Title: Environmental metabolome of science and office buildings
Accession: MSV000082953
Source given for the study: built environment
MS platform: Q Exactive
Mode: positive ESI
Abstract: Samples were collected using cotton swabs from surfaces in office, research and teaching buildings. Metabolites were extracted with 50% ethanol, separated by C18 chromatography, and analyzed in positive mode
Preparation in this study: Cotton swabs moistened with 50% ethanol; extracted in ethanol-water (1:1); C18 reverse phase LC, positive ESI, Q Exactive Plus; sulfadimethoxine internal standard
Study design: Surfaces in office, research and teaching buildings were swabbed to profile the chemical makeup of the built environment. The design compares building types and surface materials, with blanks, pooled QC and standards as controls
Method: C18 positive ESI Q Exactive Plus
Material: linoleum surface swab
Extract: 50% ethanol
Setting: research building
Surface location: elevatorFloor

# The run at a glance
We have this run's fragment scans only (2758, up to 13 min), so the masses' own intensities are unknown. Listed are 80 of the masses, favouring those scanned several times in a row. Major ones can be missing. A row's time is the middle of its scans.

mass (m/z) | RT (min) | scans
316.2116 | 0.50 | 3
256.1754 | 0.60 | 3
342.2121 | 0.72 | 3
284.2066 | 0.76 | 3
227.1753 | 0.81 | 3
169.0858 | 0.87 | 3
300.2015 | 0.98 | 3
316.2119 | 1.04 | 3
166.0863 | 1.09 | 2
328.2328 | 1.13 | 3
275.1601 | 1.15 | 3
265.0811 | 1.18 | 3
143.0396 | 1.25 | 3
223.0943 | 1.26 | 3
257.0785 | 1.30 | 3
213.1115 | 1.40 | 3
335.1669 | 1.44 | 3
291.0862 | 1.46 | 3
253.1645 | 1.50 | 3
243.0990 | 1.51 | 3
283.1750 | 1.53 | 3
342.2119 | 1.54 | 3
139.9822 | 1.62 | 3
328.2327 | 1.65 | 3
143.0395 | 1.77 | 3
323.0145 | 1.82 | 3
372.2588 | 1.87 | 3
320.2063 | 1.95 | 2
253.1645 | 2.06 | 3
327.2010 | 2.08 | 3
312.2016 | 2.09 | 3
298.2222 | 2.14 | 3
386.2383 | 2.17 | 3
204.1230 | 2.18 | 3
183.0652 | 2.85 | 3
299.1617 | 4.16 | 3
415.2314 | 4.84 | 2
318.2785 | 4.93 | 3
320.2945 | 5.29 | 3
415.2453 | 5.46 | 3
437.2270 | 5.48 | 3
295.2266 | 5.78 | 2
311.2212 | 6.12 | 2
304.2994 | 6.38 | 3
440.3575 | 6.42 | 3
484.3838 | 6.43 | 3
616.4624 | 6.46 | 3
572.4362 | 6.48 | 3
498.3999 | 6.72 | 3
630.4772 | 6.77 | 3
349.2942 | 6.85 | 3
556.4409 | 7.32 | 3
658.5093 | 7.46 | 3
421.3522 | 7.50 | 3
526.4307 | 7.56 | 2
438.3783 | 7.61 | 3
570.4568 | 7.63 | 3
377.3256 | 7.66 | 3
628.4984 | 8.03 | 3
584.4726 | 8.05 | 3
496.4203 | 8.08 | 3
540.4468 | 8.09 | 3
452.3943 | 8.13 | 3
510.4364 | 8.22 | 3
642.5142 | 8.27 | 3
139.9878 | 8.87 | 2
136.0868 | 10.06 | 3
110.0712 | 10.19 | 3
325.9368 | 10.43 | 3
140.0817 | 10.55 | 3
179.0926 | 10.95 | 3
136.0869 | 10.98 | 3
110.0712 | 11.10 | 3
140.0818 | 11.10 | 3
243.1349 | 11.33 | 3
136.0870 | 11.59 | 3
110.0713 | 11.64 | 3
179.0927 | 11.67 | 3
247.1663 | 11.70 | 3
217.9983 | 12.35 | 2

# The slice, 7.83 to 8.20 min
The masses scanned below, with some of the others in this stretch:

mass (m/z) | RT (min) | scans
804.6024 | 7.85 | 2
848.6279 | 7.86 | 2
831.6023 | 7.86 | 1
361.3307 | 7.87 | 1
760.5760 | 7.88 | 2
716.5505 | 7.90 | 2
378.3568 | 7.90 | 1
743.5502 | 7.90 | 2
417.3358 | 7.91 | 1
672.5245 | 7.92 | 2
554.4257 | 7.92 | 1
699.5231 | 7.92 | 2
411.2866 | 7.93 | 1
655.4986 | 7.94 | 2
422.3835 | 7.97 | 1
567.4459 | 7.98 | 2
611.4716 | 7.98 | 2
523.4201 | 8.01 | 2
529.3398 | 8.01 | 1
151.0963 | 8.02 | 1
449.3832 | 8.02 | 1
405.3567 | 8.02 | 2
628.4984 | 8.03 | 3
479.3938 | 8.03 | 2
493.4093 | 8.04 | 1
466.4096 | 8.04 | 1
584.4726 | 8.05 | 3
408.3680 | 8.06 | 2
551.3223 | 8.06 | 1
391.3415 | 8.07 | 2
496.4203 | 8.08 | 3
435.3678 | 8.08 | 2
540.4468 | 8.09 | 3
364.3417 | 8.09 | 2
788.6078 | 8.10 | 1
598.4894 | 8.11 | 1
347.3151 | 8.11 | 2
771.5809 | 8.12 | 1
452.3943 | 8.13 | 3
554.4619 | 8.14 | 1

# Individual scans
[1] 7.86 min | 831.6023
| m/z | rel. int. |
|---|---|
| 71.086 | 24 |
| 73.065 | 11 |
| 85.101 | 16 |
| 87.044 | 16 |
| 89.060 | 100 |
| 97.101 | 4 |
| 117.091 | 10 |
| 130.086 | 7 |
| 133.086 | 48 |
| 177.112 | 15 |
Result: Tentative composition C42H87O15+. Likely class: Organooxygen compounds.
Annotated peaks: 71.086 = C5H11+; 73.065 = C4H9O+; 85.101 = C6H13+; 87.044 = C4H7O2+; 89.060 = C4H9O2+; 97.101 = C7H13+; 117.091 = C6H13O2+; 177.112 = C8H17O4+

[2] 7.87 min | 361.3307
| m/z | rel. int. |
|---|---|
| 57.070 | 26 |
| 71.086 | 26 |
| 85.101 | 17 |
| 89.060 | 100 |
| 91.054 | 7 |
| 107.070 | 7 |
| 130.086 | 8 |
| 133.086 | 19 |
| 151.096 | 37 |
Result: Ion formula C21H45O4+; adduct and structure open. Likely class: Organooxygen compounds. May be an in-source fragment.
Annotated peaks: 57.070 = C4H9+; 71.086 = C5H11+; 85.101 = C6H13+; 91.054 = C7H7+; 107.070 = C4H11O3+; 151.096 = C6H15O4+

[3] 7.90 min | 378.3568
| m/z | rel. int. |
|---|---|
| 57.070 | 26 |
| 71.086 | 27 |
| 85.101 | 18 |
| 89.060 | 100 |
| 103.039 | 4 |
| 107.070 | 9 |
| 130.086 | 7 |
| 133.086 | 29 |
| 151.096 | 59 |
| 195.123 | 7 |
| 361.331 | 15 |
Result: Tentatively 2-[2-(2-pentadecoxyethoxy)ethoxy]ethanol, CCCCCCCCCCCCCCCOCCOCCOCCO or a related isomer (C21H44O4, [M+NH4]+). Likely class: Organooxygen compounds.
Annotated peaks: 57.070 = C4H9+; 71.086 = C5H11+; 85.101 = C6H13+; 103.039 = C4H7O3+; 107.070 = C4H11O3+; 151.096 = C6H15O4+; 361.331 = C21H45O4+

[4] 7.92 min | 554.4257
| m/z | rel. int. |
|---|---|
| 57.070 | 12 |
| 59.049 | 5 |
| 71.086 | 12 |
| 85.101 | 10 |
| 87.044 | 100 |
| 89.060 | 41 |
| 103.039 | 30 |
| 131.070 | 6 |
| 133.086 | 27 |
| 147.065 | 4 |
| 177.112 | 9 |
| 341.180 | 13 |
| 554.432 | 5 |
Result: C28H60NO9+; most likely C28H56O9 as [M+NH4]+. No structure assigned. Likely class: Carboxylic acids and derivatives.
Annotated peaks: 57.070 = C4H9+; 59.049 = C3H7O+; 71.086 = C5H11+; 85.101 = C6H13+; 87.044 = C4H7O2+; 89.060 = C4H9O2+; 103.039 = C4H7O3+; 131.070 = C6H11O3+; 147.065 = C6H11O4+; 177.112 = C8H17O4+; 341.180 = C14H29O9+; 554.432 = precursor

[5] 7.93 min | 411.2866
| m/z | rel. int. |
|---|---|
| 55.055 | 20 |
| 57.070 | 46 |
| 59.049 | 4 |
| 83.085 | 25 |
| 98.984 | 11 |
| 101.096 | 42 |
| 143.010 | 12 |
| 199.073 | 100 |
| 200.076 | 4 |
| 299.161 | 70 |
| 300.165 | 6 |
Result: Ion formula C25H40NaO3+; adduct and structure open. Another ion of the same compound would help confirm this.
Annotated peaks: 55.055 = C4H7+; 57.070 = C4H9+; 59.049 = C3H7O+; 83.085 = C6H11+; 101.096 = C6H13O+; 143.010 = C7H4NaO2+; 199.073 = C11H12NaO2+; 299.161 = C17H24NaO3+

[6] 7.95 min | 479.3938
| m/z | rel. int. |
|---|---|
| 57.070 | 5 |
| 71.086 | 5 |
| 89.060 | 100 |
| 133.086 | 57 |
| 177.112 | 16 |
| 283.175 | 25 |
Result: C26H55O7+; most likely C26H54O7 as [M+H]+. No structure assigned. Likely class: Organooxygen compounds.
Possible structures for C26H54O7 [M+H]+ (probability): 0.29 3,6,9,12,15,18-Hexaoxadotriacontan-1-ol, CCCCCCCCCCCCCCOCCOCCOCCOCCOCCOCCO; 0.05 CCCCCCCCCCCCC(C)OCCOCCOCCOCCOCCOCCO (in silico); 0.66 none of these
Annotated peaks: 57.070 = C4H9+; 71.086 = C5H11+; 283.175 = C12H27O7+

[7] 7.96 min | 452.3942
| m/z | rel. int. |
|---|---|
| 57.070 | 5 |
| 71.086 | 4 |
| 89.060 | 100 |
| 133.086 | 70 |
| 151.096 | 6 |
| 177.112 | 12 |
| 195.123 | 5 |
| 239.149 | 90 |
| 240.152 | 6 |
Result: [M+NH4]+ of C24H50O6; probably CCCCCCCCCCCCCCOCCOCCOCCOCCOCCO or a near isomer. Likely class: Organooxygen compounds.
Annotated peaks: 57.070 = C4H9+; 71.086 = C5H11+; 151.096 = C6H15O4+; 195.123 = C8H19O5+; 239.149 = C10H23O6+

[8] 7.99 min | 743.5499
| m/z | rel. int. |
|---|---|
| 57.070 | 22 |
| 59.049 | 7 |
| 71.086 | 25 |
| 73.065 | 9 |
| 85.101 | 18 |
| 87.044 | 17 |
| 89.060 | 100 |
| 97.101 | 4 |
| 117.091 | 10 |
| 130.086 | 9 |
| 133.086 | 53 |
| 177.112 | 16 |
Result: Ion formula C38H79O13+; adduct and structure open. Likely class: Organooxygen compounds.
Annotated peaks: 57.070 = C4H9+; 59.049 = C3H7O+; 71.086 = C5H11+; 73.065 = C4H9O+; 85.101 = C6H13+; 87.044 = C4H7O2+; 89.060 = C4H9O2+; 97.101 = C7H13+; 117.091 = C6H13O2+; 177.112 = C8H17O4+

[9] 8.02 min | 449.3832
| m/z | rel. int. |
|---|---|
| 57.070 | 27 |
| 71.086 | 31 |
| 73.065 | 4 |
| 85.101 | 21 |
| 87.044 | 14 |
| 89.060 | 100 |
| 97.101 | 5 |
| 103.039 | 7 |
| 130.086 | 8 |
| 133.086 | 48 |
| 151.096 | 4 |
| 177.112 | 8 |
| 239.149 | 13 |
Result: Tentatively CCCCCCCCCCCCCCCOCCOCCOCCOCCOCCO or a related isomer (C25H52O6, [M+H]+). Likely class: Organooxygen compounds.
Annotated peaks: 57.070 = C4H9+; 71.086 = C5H11+; 73.065 = C4H9O+; 85.101 = C6H13+; 87.044 = C4H7O2+; 97.101 = C7H13+; 103.039 = C4H7O3+; 151.096 = C6H15O4+; 239.149 = C10H23O6+

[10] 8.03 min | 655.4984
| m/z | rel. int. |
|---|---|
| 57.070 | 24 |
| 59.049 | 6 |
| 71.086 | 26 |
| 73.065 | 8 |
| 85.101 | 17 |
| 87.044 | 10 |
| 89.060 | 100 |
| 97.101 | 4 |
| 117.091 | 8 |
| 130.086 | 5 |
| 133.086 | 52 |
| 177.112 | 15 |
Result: Tentatively CCCCCCCCCCCCCCOCCOCCOCCOCCOCCOCCOCCOCCOCCOCCO or a related isomer (C34H70O11, [M+H]+). Likely class: Organooxygen compounds.
Annotated peaks: 57.070 = C4H9+; 59.049 = C3H7O+; 71.086 = C5H11+; 73.065 = C4H9O+; 85.101 = C6H13+; 87.044 = C4H7O2+; 89.060 = C4H9O2+; 97.101 = C7H13+; 117.091 = C6H13O2+; 177.112 = C8H17O4+

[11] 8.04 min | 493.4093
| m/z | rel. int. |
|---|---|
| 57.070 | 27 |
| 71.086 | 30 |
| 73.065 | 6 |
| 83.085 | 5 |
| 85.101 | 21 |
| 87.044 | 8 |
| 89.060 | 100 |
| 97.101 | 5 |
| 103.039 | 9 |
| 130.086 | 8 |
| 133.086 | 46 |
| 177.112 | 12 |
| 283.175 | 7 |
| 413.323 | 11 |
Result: Tentatively CCCCCCCCCCCCCCCOCCOCCOCCOCCOCCOCCO or a related isomer (C27H56O7, [M+H]+). Likely class: Organooxygen compounds.
Annotated peaks: 57.070 = C4H9+; 71.086 = C5H11+; 73.065 = C4H9O+; 83.085 = C6H11+; 85.101 = C6H13+; 87.044 = C4H7O2+; 97.101 = C7H13+; 103.039 = C4H7O3+; 283.175 = C12H27O7+

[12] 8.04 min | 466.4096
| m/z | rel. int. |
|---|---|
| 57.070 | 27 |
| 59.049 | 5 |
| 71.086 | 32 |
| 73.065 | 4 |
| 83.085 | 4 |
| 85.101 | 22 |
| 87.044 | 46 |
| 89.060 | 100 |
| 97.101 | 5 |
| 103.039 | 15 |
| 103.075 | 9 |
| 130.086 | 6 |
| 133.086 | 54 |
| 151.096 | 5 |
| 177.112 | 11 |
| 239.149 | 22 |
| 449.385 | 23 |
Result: Appears at about the same time as scan 9, and together they fit one molecule, C25H52O6, as [M+H]+ there and [M+NH4]+ here. Tentatively CCCCCCCCCCCCCCCOCCOCCOCCOCCOCCO or a related isomer (C25H52O6, [M+NH4]+). Likely class: Organooxygen compounds.
Annotated peaks: 57.070 = C4H9+; 59.049 = C3H7O+; 71.086 = C5H11+; 73.065 = C4H9O+; 83.085 = C6H11+; 85.101 = C6H13+; 87.044 = C4H7O2+; 97.101 = C7H13+; 103.039 = C4H7O3+; 103.075 = C5H11O2+; 151.096 = C6H15O4+; 239.149 = C10H23O6+

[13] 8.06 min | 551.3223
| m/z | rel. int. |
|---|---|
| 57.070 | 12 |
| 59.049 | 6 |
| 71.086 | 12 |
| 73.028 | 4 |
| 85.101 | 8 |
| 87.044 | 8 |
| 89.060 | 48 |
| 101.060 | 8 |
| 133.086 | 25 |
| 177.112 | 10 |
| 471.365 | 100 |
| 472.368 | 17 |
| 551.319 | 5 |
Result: Tentative composition C25H52NaO9S+. Another ion of the same compound would help confirm this.
Annotated peaks: 57.070 = C4H9+; 59.049 = C3H7O+; 71.086 = C5H11+; 73.028 = C3H5O2+; 85.101 = C6H13+; 87.044 = C4H7O2+; 89.060 = C4H9O2+; 101.060 = C5H9O2+; 177.112 = C8H17O4+; 471.365 = C25H52NaO6+; 551.319 = precursor

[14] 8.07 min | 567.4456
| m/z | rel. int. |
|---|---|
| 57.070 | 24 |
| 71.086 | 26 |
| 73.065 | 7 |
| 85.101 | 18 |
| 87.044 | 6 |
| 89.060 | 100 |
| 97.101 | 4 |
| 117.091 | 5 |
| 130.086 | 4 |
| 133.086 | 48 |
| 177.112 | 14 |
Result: Tentatively CCCCCCCCCCCCCCOCCOCCOCCOCCOCCOCCOCCOCCO or a related isomer (C30H62O9, [M+H]+). Likely class: Organooxygen compounds.
Annotated peaks: 57.070 = C4H9+; 71.086 = C5H11+; 73.065 = C4H9O+; 85.101 = C6H13+; 87.044 = C4H7O2+; 89.060 = C4H9O2+; 97.101 = C7H13+; 117.091 = C6H13O2+; 177.112 = C8H17O4+

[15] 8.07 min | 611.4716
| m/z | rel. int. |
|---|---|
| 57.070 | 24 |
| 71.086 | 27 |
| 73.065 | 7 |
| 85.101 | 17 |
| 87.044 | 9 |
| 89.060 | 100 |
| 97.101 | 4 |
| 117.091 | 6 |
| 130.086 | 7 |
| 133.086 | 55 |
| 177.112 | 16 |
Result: Tentatively CCCCCCCCCCCCCCOCCOCCOCCOCCOCCOCCOCCOCCOCCO or a related isomer (C32H66O10, [M+H]+). Likely class: Organooxygen compounds.
Annotated peaks: 57.070 = C4H9+; 71.086 = C5H11+; 73.065 = C4H9O+; 85.101 = C6H13+; 87.044 = C4H7O2+; 89.060 = C4H9O2+; 97.101 = C7H13+; 117.091 = C6H13O2+; 177.112 = C8H17O4+

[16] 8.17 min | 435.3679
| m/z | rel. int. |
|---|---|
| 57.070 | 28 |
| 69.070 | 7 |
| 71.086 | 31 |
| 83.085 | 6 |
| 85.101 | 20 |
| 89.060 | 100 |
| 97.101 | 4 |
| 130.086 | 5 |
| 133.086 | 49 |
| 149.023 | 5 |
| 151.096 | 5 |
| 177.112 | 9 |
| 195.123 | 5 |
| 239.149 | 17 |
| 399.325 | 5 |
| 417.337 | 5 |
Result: This mass peaks at the same time as that of scan 7, and the two masses fit one molecule, C24H50O6, as [M+NH4]+ there and [M+H]+ here. Tentatively CCCCCCCCCCCCCCOCCOCCOCCOCCOCCO or a related isomer (C24H50O6, [M+H]+). Likely class: Organooxygen compounds.
Annotated peaks: 57.070 = C4H9+; 69.070 = C5H9+; 71.086 = C5H11+; 83.085 = C6H11+; 85.101 = C6H13+; 97.101 = C7H13+; 151.096 = C6H15O4+; 195.123 = C8H19O5+; 239.149 = C10H23O6+

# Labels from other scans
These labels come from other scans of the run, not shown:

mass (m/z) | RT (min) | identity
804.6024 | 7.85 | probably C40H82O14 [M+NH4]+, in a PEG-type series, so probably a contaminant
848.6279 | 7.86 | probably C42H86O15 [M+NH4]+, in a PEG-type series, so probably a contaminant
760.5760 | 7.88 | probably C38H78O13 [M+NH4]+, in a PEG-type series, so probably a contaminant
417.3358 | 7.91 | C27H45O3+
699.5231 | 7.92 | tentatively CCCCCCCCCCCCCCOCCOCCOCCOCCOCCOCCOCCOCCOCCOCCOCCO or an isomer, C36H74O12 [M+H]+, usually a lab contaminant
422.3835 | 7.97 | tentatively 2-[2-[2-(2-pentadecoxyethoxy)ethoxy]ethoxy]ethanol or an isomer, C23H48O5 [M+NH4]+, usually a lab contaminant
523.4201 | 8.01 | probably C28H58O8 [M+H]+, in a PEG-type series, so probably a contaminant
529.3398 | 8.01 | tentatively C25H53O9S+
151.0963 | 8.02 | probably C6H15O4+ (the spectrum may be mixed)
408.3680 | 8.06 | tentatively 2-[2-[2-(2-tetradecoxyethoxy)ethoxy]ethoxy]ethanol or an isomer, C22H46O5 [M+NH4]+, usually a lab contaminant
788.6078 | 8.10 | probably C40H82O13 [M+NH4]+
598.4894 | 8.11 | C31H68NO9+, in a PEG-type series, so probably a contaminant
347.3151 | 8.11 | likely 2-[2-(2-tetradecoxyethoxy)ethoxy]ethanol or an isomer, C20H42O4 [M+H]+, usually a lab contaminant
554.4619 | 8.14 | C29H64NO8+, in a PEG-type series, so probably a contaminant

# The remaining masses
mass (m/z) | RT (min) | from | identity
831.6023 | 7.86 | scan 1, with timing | probably [M+H]+ of the molecule that gives 848.6279 (C42H86O15), in a PEG-type series, so probably a contaminant
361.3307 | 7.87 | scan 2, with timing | probably [M+H]+ of the molecule that gives 378.3568 (tentatively 2-[2-(2-pentadecoxyethoxy)ethoxy]ethanol or an isomer), usually a lab contaminant
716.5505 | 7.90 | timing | probably [M+NH4]+ of the molecule that gives 699.5231 (C36H74O12), usually a lab contaminant
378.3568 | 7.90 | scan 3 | tentatively 2-[2-(2-pentadecoxyethoxy)ethoxy]ethanol or an isomer, C21H44O4 [M+NH4]+, usually a lab contaminant
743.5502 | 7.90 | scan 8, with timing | probably [M+H]+ of the molecule that gives 760.5760 (C38H78O13), in a PEG-type series, so probably a contaminant
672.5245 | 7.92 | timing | probably [M+NH4]+ of the molecule that gives 655.4986 (C34H70O11), usually a lab contaminant
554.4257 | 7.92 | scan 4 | probably C28H56O9 [M+NH4]+
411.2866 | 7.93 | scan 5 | probably C25H40NaO3+
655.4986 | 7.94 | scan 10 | tentatively CCCCCCCCCCCCCCOCCOCCOCCOCCOCCOCCOCCOCCOCCOCCO or an isomer, C34H70O11 [M+H]+, usually a lab contaminant
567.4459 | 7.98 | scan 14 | tentatively CCCCCCCCCCCCCCOCCOCCOCCOCCOCCOCCOCCOCCO or an isomer, C30H62O9 [M+H]+, usually a lab contaminant
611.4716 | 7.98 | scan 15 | tentatively CCCCCCCCCCCCCCOCCOCCOCCOCCOCCOCCOCCOCCOCCO or an isomer, C32H66O10 [M+H]+, usually a lab contaminant
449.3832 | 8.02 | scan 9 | tentatively CCCCCCCCCCCCCCCOCCOCCOCCOCCOCCO or an isomer, C25H52O6 [M+H]+, usually a lab contaminant
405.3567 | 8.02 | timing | probably [M+H]+ of the molecule that gives 422.3835 (C23H48O5), usually a lab contaminant
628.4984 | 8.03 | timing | probably [M+NH4]+ of the molecule that gives 611.4716 (tentatively CCCCCCCCCCCCCCOCCOCCOCCOCCOCCOCCOCCOCCOCCO or an isomer), usually a lab contaminant
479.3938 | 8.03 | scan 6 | probably C26H54O7 [M+H]+, in a PEG-type series, so probably a contaminant
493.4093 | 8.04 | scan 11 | tentatively CCCCCCCCCCCCCCCOCCOCCOCCOCCOCCOCCO or an isomer, C27H56O7 [M+H]+, usually a lab contaminant
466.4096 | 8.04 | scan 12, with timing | probably [M+NH4]+ of the molecule that gives 449.3832 (tentatively CCCCCCCCCCCCCCCOCCOCCOCCOCCOCCO or an isomer), usually a lab contaminant
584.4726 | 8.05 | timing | probably [M+NH4]+ of the molecule that gives 567.4459 (tentatively CCCCCCCCCCCCCCOCCOCCOCCOCCOCCOCCOCCOCCO or an isomer), usually a lab contaminant
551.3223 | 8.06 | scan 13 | tentatively C25H52NaO9S+
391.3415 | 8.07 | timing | probably [M+H]+ of the molecule that gives 408.3680 (C22H46O5), usually a lab contaminant
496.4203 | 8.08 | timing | probably [M+NH4]+ of the molecule that gives 479.3938 (C26H54O7), in a PEG-type series, so probably a contaminant
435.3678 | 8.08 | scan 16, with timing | probably [M+H]+ of the molecule that gives 452.3943 (likely CCCCCCCCCCCCCCOCCOCCOCCOCCOCCO or an isomer), usually a lab contaminant
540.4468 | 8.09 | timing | probably [M+NH4]+ of the molecule that gives 523.4201 (C28H58O8), in a PEG-type series, so probably a contaminant
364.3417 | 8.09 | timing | probably [M+NH4]+ of the molecule that gives 347.3151 (likely 2-[2-(2-tetradecoxyethoxy)ethoxy]ethanol or an isomer), usually a lab contaminant
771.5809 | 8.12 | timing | probably [M+H]+ of the molecule that gives 788.6078 (C40H82O13)
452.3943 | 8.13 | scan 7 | likely CCCCCCCCCCCCCCOCCOCCOCCOCCOCCO or an isomer, C24H50O6 [M+NH4]+, usually a lab contaminant

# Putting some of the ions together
- At 7.86 min, 2 masses probably come from one molecule, C42H86O15, in a PEG-type series, so probably a contaminant: 848.6279 [M+NH4]+ and 831.6023 [M+H]+.
- At 7.88 min, 2 masses probably come from one molecule, C38H78O13, in a PEG-type series, so probably a contaminant: 760.5760 [M+NH4]+ and 743.5502 [M+H]+.
- At 7.90 min, 2 masses probably come from one molecule, tentatively 2-[2-(2-pentadecoxyethoxy)ethoxy]ethanol or an isomer (C21H44O4), usually a lab contaminant: 378.3568 [M+NH4]+ and 361.3307 [M+H]+.
- At 7.92 min, 2 masses probably come from one molecule, tentatively CCCCCCCCCCCCCCOCCOCCOCCOCCOCCOCCOCCOCCOCCOCCOCCO or an isomer (C36H74O12), usually a lab contaminant: 699.5231 [M+H]+ and 716.5505 [M+NH4]+.
- At 7.94 min, 2 masses probably come from one molecule, tentatively CCCCCCCCCCCCCCOCCOCCOCCOCCOCCOCCOCCOCCOCCOCCO or an isomer (C34H70O11), usually a lab contaminant: 655.4986 [M+H]+ and 672.5245 [M+NH4]+.
- At 7.97 min, 2 masses probably come from one molecule, tentatively 2-[2-[2-(2-pentadecoxyethoxy)ethoxy]ethoxy]ethanol or an isomer (C23H48O5), usually a lab contaminant: 422.3835 [M+NH4]+ and 405.3567 [M+H]+.
- At 7.98 min, 2 masses probably come from one molecule, tentatively CCCCCCCCCCCCCCOCCOCCOCCOCCOCCOCCOCCOCCO or an isomer (C30H62O9), usually a lab contaminant: 567.4459 [M+H]+ and 584.4726 [M+NH4]+.
- At 7.98 min, 2 masses probably come from one molecule, tentatively CCCCCCCCCCCCCCOCCOCCOCCOCCOCCOCCOCCOCCOCCO or an isomer (C32H66O10), usually a lab contaminant: 611.4716 [M+H]+ and 628.4984 [M+NH4]+.
- At 8.01 min, 2 masses probably come from one molecule, C28H58O8, in a PEG-type series, so probably a contaminant: 523.4201 [M+H]+ and 540.4468 [M+NH4]+.
- At 8.02 min, 2 masses probably come from one molecule, tentatively CCCCCCCCCCCCCCCOCCOCCOCCOCCOCCO or an isomer (C25H52O6), usually a lab contaminant: 449.3832 [M+H]+ and 466.4096 [M+NH4]+.
- At 8.03 min, 2 masses probably come from one molecule, C26H54O7, in a PEG-type series, so probably a contaminant: 479.3938 [M+H]+ and 496.4203 [M+NH4]+.
- At 8.06 min, 2 masses probably come from one molecule, tentatively 2-[2-[2-(2-tetradecoxyethoxy)ethoxy]ethoxy]ethanol or an isomer (C22H46O5), usually a lab contaminant: 408.3680 [M+NH4]+ and 391.3415 [M+H]+.
- At 8.10 min, 2 masses probably come from one molecule, C40H82O13: 788.6078 [M+NH4]+ and 771.5809 [M+H]+.
- At 8.11 min, 2 masses probably come from one molecule, likely 2-[2-(2-tetradecoxyethoxy)ethoxy]ethanol or an isomer (C20H42O4), usually a lab contaminant: 347.3151 [M+H]+ and 364.3417 [M+NH4]+.
- At 8.13 min, 2 masses probably come from one molecule, likely CCCCCCCCCCCCCCOCCOCCOCCOCCOCCO or an isomer (C24H50O6), usually a lab contaminant: 452.3943 [M+NH4]+ and 435.3678 [M+H]+.